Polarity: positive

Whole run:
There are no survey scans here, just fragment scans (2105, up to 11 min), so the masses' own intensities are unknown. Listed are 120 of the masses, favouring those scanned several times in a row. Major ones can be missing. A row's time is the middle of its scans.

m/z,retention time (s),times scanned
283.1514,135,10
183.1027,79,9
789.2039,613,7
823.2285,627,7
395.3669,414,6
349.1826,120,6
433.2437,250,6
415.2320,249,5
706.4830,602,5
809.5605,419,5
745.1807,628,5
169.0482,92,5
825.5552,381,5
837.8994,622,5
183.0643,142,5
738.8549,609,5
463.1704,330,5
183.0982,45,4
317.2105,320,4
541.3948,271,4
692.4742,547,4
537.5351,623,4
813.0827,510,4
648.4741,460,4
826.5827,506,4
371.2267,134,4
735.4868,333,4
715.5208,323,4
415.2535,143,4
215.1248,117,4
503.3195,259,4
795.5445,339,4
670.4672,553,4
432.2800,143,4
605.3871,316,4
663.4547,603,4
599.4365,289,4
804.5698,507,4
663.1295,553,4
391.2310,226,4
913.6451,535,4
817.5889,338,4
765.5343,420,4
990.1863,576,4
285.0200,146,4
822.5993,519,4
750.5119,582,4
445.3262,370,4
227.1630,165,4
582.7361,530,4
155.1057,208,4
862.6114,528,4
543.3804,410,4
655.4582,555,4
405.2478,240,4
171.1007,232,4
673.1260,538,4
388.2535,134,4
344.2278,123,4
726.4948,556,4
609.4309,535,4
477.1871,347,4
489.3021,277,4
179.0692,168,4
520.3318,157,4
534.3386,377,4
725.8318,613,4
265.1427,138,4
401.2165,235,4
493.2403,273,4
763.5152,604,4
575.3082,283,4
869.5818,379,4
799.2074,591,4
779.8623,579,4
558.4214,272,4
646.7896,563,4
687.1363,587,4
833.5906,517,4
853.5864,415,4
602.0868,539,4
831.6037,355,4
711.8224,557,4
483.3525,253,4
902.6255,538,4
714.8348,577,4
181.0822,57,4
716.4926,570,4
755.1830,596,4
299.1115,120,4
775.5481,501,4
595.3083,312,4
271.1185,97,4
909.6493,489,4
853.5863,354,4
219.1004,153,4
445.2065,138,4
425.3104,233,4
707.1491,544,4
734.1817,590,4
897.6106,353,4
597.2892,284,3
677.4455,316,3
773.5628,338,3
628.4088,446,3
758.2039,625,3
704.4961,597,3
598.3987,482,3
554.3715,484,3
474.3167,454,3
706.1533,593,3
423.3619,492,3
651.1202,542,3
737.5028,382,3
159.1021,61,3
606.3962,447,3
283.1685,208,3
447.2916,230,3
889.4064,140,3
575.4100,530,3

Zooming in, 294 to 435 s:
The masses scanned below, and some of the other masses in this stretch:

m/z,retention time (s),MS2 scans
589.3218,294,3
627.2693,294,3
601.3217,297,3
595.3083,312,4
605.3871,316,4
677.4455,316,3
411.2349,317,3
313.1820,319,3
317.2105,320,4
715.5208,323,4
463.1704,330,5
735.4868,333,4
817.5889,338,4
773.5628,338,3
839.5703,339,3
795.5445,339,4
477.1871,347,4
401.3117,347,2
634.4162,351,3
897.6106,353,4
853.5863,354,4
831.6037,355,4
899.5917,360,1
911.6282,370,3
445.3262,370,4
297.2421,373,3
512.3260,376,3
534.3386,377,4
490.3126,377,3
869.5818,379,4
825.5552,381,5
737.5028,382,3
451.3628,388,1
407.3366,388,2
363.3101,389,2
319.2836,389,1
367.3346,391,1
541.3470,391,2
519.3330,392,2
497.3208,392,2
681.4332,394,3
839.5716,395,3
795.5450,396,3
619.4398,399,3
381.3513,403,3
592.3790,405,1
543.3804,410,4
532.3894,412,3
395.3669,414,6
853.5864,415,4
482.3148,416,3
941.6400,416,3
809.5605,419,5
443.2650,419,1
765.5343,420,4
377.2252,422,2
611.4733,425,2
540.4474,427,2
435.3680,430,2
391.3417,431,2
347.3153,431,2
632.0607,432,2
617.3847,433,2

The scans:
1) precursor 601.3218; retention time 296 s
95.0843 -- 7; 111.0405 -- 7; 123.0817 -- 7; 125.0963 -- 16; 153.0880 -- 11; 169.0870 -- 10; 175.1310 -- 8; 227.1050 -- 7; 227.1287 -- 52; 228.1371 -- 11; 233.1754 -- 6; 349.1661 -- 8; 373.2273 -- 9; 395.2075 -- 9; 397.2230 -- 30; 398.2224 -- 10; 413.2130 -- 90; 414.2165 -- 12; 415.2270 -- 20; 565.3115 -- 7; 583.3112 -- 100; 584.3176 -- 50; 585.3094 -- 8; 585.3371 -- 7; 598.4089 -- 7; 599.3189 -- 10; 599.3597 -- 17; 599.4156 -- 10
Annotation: The ion is C30H49O12+. This scan alone may not settle the call.

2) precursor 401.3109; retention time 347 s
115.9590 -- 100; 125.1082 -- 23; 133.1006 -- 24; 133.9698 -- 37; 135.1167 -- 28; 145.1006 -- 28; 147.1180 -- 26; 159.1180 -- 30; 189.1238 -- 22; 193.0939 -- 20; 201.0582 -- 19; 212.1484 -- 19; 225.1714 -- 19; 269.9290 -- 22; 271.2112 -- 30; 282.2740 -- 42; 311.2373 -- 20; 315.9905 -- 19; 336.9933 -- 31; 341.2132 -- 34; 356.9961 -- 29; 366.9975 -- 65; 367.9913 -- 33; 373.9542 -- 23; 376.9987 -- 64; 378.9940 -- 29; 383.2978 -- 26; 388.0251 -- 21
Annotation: Low-mass fragments fit 145.1006 C11H13+, 135.1167 C10H15+, 133.1006 C10H13+.

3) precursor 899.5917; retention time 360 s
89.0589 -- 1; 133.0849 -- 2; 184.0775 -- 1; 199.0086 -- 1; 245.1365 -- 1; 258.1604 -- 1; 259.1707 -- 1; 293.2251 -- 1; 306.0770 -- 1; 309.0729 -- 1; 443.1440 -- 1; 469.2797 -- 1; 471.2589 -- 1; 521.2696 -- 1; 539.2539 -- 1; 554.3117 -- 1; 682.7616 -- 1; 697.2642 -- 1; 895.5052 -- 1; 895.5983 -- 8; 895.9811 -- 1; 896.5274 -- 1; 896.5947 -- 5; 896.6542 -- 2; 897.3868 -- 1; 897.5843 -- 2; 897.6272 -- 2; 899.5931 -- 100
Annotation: Tentative composition C43H88NaO17+. Another ion of the same compound would help confirm this.

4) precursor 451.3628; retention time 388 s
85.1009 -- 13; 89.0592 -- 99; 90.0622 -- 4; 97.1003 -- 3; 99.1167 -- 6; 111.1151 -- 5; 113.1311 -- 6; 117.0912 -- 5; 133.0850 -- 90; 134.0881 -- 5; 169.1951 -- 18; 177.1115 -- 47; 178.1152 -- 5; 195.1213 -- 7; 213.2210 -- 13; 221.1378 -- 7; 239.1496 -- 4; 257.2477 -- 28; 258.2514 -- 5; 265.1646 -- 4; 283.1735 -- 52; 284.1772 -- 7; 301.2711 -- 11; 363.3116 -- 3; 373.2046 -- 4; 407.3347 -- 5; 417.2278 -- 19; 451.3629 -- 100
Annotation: [M+H]+ of C24H50O7; a weak lead is Hexaethylene glycol monododecyl ether, CCCCCCCCCCCCOCCOCCOCCOCCOCCOCCO or something close to it.
Peak assignments: 451.3629: C24H51O7+ precursor; 407.3347: C22H47O6+ loss of C2H4O; 283.1735: C12H27O7+; 265.1646: C12H25O6+; 257.2477: C16H33O2+; 239.1496: C10H23O6+; 213.2210: C14H29O+; 169.1951: C12H25+; 117.0912: C6H13O2+; 99.1167: C7H15+; 85.1009: C6H13+

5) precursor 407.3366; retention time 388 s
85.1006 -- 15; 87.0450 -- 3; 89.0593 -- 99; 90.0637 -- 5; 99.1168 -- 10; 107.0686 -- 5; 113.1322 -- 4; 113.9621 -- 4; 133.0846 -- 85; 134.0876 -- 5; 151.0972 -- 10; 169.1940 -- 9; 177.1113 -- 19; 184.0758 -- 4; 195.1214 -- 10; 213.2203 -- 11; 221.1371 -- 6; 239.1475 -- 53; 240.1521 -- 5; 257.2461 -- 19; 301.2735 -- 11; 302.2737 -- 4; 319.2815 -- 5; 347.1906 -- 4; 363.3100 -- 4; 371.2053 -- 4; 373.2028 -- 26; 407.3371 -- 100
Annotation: [M+H]+ of C22H46O6; a weak lead is Laureth-5, CCCCCCCCCCCCOCCOCCOCCOCCOCCO or something close to it.
Peak assignments: 407.3371: C22H47O6+ precursor; 363.3100: C20H43O5+ loss of C2H4O; 301.2735: C18H37O3+; 257.2461: C16H33O2+; 239.1475: C10H23O6+; 213.2203: C14H29O+; 195.1214: C8H19O5+; 169.1940: C12H25+; 151.0972: C6H15O4+; 113.1322: C8H17+; 99.1168: C7H15+; 85.1006: C6H13+

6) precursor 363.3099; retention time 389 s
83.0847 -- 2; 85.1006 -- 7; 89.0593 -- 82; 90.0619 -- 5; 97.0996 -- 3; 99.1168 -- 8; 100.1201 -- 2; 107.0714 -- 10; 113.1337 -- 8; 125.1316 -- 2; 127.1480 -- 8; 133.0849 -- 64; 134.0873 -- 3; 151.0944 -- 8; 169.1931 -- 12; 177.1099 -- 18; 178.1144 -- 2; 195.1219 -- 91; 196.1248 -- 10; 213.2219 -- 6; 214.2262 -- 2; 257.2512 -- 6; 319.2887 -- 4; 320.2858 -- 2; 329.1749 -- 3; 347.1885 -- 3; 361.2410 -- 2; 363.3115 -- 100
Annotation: [M+H]+ of C20H42O5; a weak lead is 3,6,9,12-Tetraoxatetracosan-1-ol, CCCCCCCCCCCCOCCOCCOCCOCCO or something close to it.
Possible structures for C20H42O5 [M+H]+ (probability): 3,6,9,12-Tetraoxatetracosan-1-ol, CCCCCCCCCCCCOCCOCCOCCOCCO (41%); something else (59%)
Peak assignments: 363.3115: C20H43O5+ precursor; 195.1219: C8H19O5+; 127.1480: C9H19+; 99.1168: C7H15+; 85.1006: C6H13+

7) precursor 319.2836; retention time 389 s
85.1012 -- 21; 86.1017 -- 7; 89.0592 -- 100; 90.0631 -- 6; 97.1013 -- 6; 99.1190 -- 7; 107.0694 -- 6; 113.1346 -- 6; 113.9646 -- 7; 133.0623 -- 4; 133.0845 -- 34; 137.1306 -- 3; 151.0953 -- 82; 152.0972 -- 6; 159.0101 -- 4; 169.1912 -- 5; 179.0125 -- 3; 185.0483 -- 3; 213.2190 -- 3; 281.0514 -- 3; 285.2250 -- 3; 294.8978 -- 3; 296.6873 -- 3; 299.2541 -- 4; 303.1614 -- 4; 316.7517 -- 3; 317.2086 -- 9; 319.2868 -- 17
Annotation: Likely formula C18H38O4 ([M+H]+, ion C18H39O4+). This scan alone may not settle the call.
Peak assignments: 319.2868: C18H39O4+ precursor; 151.0953: C6H15O4+; 107.0694: C4H11O3+; 97.1013: C7H13+; 85.1012: C6H13+

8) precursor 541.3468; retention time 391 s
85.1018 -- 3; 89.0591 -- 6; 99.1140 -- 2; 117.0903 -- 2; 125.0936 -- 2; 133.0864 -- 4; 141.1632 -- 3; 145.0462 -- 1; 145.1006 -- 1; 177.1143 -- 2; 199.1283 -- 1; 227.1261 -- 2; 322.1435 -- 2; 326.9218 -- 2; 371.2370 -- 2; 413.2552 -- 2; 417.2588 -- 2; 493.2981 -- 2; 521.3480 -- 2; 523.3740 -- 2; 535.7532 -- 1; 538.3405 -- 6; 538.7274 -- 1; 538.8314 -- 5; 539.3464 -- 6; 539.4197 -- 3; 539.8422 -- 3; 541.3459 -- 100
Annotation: Low-mass fragments fit 145.1006 C11H13+, 141.1632 C10H21+, 133.0864 C6H13O3+, 89.0591 C4H9O2+. Possible markers: 133.0864 (polyethylene glycol unit), 89.0591 (polyethylene glycol unit).

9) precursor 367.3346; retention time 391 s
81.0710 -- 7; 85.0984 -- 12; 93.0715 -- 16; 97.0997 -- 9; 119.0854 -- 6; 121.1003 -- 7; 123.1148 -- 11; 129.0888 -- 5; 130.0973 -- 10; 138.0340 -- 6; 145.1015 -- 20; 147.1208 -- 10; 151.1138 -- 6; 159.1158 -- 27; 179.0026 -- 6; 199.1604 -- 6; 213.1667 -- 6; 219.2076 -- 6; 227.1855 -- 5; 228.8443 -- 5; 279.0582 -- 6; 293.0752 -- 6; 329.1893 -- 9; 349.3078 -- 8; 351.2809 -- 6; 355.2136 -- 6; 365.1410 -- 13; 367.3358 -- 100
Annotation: Tentative composition C27H43+. This scan alone may not settle the call.

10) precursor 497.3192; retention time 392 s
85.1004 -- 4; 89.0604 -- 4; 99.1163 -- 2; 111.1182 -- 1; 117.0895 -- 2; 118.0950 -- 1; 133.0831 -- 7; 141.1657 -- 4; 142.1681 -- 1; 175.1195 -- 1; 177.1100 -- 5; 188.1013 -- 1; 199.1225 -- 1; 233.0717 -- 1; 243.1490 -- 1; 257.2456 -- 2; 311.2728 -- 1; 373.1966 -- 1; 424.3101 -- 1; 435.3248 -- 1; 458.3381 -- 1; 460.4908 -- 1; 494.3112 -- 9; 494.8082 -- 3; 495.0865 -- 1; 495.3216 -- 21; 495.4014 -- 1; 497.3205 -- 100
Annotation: Low-mass fragments fit 99.1163 C7H15+, 85.1004 C6H13+.

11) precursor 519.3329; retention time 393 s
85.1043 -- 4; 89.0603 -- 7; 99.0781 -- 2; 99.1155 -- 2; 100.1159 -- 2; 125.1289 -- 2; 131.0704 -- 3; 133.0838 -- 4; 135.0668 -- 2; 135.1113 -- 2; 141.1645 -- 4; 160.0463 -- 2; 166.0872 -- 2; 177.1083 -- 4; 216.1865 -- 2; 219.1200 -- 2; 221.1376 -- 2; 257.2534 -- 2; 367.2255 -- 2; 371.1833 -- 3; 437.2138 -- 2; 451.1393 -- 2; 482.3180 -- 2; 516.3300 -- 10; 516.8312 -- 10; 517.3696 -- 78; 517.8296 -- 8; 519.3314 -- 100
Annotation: Tentative composition C30H47O7+. The call may need more than this one scan.

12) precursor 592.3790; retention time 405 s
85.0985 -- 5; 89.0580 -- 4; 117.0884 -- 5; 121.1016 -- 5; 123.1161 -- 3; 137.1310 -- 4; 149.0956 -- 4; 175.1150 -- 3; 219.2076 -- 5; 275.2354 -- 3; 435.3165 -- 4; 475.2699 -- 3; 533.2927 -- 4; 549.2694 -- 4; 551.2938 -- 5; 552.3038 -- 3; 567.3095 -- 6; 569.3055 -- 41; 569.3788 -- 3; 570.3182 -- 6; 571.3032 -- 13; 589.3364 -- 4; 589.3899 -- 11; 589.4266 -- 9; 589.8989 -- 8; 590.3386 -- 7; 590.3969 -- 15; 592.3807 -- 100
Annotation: Low-mass fragments fit 123.1161 C9H15+, 121.1016 C9H13+.

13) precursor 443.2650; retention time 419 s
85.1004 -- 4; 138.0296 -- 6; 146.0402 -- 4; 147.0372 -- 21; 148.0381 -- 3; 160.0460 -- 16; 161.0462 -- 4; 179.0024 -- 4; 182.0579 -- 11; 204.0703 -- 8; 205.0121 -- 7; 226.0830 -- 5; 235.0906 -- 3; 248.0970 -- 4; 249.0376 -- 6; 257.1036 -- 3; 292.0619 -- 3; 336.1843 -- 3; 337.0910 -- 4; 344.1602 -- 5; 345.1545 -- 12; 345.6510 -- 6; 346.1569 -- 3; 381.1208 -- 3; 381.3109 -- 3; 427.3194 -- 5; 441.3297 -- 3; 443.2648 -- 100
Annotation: Low-mass fragments fit 138.0296 C5H4N3O2+, 85.1004 C6H13+.

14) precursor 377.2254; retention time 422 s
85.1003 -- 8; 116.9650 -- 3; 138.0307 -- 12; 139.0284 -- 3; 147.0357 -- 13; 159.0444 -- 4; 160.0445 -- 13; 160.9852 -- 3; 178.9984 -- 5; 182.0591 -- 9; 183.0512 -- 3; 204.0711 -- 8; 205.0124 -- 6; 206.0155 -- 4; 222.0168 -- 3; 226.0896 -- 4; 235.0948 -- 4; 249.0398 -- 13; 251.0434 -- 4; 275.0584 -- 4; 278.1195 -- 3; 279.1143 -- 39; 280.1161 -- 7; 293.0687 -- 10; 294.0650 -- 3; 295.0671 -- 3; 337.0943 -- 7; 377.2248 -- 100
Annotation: Low-mass fragments fit 85.1003 C6H13+.

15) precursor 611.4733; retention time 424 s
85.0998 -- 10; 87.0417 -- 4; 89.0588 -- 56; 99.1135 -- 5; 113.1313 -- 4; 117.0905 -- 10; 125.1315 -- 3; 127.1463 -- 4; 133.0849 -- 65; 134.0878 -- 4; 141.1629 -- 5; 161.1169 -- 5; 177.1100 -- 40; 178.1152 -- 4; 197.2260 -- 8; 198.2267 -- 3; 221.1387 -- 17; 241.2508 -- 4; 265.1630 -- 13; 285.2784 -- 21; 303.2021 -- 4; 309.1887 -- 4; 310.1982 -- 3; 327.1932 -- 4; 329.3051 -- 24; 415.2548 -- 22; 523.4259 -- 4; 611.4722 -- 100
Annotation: [M+H]+ of C32H66O10; probably CCCCCCCCCCCCCCOCCOCCOCCOCCOCCOCCOCCOCCOCCO or a near isomer. Likely class: Organooxygen compounds.
Peak assignments: 611.4722: C32H67O10+ precursor; 415.2548: C18H39O10+; 329.3051: C20H41O3+; 285.2784: C18H37O2+; 265.1630: C12H25O6+; 221.1387: C10H21O5+; 197.2260: C14H29+; 161.1169: C8H17O3+; 141.1629: C10H21+; 133.0849: C6H13O3+; 125.1315: C9H17+; 117.0905: C6H13O2+; 89.0588: C4H9O2+

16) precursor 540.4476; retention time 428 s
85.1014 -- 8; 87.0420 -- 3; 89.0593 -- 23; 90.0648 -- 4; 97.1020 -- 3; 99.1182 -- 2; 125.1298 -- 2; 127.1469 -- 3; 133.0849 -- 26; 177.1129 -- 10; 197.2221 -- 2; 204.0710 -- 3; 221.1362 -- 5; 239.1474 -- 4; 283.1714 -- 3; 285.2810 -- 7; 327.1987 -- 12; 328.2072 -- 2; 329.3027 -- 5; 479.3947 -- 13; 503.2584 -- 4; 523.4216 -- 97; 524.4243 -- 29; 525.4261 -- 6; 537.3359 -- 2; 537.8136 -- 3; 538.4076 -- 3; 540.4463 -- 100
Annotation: Tentative composition C28H62NO8+. This scan alone may not settle the call.
Possible structures for C28H58O8 [M+NH4]+ (probability): CCCCCCCCCCCCCCOCCOCCOCCOCCOCCOCCOCCO (24%); something else (76%)
Peak assignments: 540.4463: C28H62NO8+ precursor; 523.4216: C28H59O8+ loss of NH3; 479.3947: C26H55O7+ loss of C2H7NO; 85.1014: C6H13+

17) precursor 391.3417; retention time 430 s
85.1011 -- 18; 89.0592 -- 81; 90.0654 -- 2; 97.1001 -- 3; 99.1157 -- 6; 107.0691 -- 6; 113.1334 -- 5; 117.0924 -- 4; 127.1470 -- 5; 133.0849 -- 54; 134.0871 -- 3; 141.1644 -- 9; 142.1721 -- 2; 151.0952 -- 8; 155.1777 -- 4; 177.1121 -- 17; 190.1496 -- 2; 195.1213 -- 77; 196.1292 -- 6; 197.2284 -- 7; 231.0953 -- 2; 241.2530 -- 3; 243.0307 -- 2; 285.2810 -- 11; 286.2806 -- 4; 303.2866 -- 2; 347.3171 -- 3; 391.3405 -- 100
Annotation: Likely formula C22H46O5 ([M+H]+, ion C22H47O5+). This scan alone may not settle the call.
Possible structures for C22H46O5 [M+H]+ (probability): 2-[2-[2-(2-tetradecoxyethoxy)ethoxy]ethoxy]ethanol, CCCCCCCCCCCCCCOCCOCCOCCOCCO (27%); 2-[2-[2-(2-tetradecan-6-yloxyethoxy)ethoxy]ethoxy]ethanol, CCCCCCCCC(CCCCC)OCCOCCOCCOCCO (5%); 1-[2-[2-[2-(2-hexoxyethoxy)ethoxy]ethoxy]ethoxy]octane, CCCCCCCCOCCOCCOCCOCCOCCCCCC (5%); 1-[2-[2-[2-(2-heptoxyethoxy)ethoxy]ethoxy]ethoxy]heptane, CCCCCCCOCCOCCOCCOCCOCCCCCCC (4%); 2-[2-[2-(2-tetradecan-4-yloxyethoxy)ethoxy]ethoxy]ethanol, CCCCCCCCCCC(CCC)OCCOCCOCCOCCO (3%); something else (56%)
Peak assignments: 391.3405: C22H47O5+ precursor; 141.1644: C10H21+; 127.1470: C9H19+; 99.1157: C7H15+; 85.1011: C6H13+

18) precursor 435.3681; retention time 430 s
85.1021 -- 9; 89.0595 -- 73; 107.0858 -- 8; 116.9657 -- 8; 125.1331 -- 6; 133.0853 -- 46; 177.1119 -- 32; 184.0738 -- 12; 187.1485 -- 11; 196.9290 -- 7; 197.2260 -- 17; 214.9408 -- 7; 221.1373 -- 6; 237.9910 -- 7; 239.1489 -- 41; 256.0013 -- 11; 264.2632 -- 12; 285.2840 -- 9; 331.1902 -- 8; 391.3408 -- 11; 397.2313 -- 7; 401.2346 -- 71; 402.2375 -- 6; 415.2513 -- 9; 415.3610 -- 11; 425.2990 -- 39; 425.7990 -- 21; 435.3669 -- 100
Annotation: Likely formula C24H50O6 ([M+H]+, ion C24H51O6+).

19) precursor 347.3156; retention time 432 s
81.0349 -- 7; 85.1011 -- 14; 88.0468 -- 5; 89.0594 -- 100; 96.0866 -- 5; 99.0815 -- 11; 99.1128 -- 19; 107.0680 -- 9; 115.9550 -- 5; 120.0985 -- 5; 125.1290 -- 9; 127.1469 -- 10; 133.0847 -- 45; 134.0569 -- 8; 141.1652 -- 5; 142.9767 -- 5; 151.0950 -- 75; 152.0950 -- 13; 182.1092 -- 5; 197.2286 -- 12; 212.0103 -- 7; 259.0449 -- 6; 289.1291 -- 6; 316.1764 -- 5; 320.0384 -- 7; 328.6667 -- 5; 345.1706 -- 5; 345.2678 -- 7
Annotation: Likely formula C20H42O4 ([M+H]+, ion C20H43O4+).
Possible structures for C20H42O4 [M+H]+ (probability): 2-[2-(2-tetradecoxyethoxy)ethoxy]ethanol, CCCCCCCCCCCCCCOCCOCCOCCO (39%); something else (61%)
Peak assignments: 127.1469: C9H19+; 85.1011: C6H13+

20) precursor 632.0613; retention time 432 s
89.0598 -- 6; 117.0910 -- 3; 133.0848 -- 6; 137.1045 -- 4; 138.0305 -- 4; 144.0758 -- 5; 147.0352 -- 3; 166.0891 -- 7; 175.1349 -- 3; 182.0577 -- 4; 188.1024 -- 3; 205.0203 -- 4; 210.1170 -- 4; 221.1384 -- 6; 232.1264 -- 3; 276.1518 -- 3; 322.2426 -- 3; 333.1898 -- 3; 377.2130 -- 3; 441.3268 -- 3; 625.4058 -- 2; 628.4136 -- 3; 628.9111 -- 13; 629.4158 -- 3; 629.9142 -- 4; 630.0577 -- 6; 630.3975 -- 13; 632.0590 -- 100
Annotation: Low-mass fragments fit 144.0758 C5H10N3O2+, 117.0910 C6H13O2+, 89.0598 C4H9O2+. Possible markers: 89.0598 (polyethylene glycol unit).

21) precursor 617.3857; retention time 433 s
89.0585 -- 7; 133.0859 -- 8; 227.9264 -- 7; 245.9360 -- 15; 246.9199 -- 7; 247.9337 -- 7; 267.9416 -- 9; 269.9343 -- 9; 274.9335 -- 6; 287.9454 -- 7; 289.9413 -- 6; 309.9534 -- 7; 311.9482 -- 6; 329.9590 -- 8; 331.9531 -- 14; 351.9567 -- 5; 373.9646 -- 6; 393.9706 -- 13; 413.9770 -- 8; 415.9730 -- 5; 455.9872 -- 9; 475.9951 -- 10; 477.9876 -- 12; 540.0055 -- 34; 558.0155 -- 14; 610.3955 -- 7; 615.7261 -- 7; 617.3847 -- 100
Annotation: Tentative composition C30H58NaO11+. The call may need more than this one scan.

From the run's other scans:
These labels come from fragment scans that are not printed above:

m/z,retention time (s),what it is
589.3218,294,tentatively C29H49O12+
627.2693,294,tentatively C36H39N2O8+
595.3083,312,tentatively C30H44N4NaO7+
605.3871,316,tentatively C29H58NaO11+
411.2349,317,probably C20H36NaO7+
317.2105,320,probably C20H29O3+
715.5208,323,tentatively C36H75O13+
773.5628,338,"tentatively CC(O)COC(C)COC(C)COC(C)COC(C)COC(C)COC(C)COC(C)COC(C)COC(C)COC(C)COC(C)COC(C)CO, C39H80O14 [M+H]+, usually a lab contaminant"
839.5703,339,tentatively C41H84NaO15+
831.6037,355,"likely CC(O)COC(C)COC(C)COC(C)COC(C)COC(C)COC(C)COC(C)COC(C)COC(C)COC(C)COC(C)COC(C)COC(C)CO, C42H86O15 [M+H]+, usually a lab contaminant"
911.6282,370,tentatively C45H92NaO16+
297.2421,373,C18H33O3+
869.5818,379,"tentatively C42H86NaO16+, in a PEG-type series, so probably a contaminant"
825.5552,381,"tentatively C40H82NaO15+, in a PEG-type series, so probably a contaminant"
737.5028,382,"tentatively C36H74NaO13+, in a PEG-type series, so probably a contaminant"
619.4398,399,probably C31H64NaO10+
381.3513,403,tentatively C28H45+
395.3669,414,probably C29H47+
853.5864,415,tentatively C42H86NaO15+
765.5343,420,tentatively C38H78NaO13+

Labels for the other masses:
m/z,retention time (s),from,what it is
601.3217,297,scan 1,probably C30H49O12+
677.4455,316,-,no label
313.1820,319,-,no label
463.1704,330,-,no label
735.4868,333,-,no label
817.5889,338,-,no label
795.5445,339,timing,"probably [M+Na]+ of the molecule that gives 773.5628 (C39H80O14), usually a lab contaminant"
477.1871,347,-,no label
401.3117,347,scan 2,no label
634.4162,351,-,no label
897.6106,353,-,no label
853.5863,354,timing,"probably [M+Na]+ of the molecule that gives 831.6037 (C42H86O15), usually a lab contaminant"
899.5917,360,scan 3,tentatively C43H88NaO17+
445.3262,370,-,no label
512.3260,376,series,"probably an ethoxylated polymer, in a series 44.026 Da apart in neutral mass"
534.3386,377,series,"probably an ethoxylated polymer, in a series 44.026 Da apart in neutral mass"
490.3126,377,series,"probably an ethoxylated polymer, in a series 44.026 Da apart in neutral mass"
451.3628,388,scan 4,"tentatively Hexaethylene glycol monododecyl ether or an isomer, C24H50O7 [M+H]+, usually a lab contaminant"
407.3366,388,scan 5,"tentatively Laureth-5 or an isomer, C22H46O6 [M+H]+, usually a lab contaminant"
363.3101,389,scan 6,"tentatively 3,6,9,12-Tetraoxatetracosan-1-ol or an isomer, C20H42O5 [M+H]+, usually a lab contaminant"
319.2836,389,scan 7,"probably C18H38O4 [M+H]+, in a PEG-type series, so probably a contaminant"
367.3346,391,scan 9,tentatively C27H43+
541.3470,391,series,"probably an ethoxylated polymer, in a series 44.026 Da apart in neutral mass"
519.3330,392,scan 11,"tentatively C30H47O7+, in a PEG-type series, so probably a contaminant"
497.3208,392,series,"probably an ethoxylated polymer, in a series 44.026 Da apart in neutral mass"
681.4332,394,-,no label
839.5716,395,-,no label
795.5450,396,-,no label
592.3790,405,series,"probably an ethoxylated polymer, in a series 44.026 Da apart in neutral mass"
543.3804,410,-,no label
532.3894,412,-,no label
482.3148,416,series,"probably an ethoxylated polymer, in a series 44.026 Da apart in neutral mass"
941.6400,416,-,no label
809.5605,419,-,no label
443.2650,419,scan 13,no label
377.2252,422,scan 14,no label
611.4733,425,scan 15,"likely CCCCCCCCCCCCCCOCCOCCOCCOCCOCCOCCOCCOCCOCCO or an isomer, C32H66O10 [M+H]+, usually a lab contaminant"
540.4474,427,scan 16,tentatively C28H62NO8+
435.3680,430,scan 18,"probably C24H50O6 [M+H]+, in a PEG-type series, so probably a contaminant"
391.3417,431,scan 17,"probably C22H46O5 [M+H]+, in a PEG-type series, so probably a contaminant"
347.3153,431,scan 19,"probably C20H42O4 [M+H]+, in a PEG-type series, so probably a contaminant"
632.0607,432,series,"probably an ethoxylated polymer, in a series 44.026 Da apart in neutral mass"
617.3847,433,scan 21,"tentatively C30H58NaO11+, in a PEG-type series, so probably a contaminant"

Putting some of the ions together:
- At 338 s, 2 masses probably come from one molecule, tentatively CC(O)COC(C)COC(C)COC(C)COC(C)COC(C)COC(C)COC(C)COC(C)COC(C)COC(C)COC(C)COC(C)CO (C39H80O14), usually a lab contaminant: 773.5628 [M+H]+ and 795.5445 [M+Na]+.
- At 355 s, 2 masses probably come from one molecule, likely CC(O)COC(C)COC(C)COC(C)COC(C)COC(C)COC(C)COC(C)COC(C)COC(C)COC(C)COC(C)COC(C)COC(C)CO (C42H86O15), usually a lab contaminant: 831.6037 [M+H]+ and 853.5863 [M+Na]+.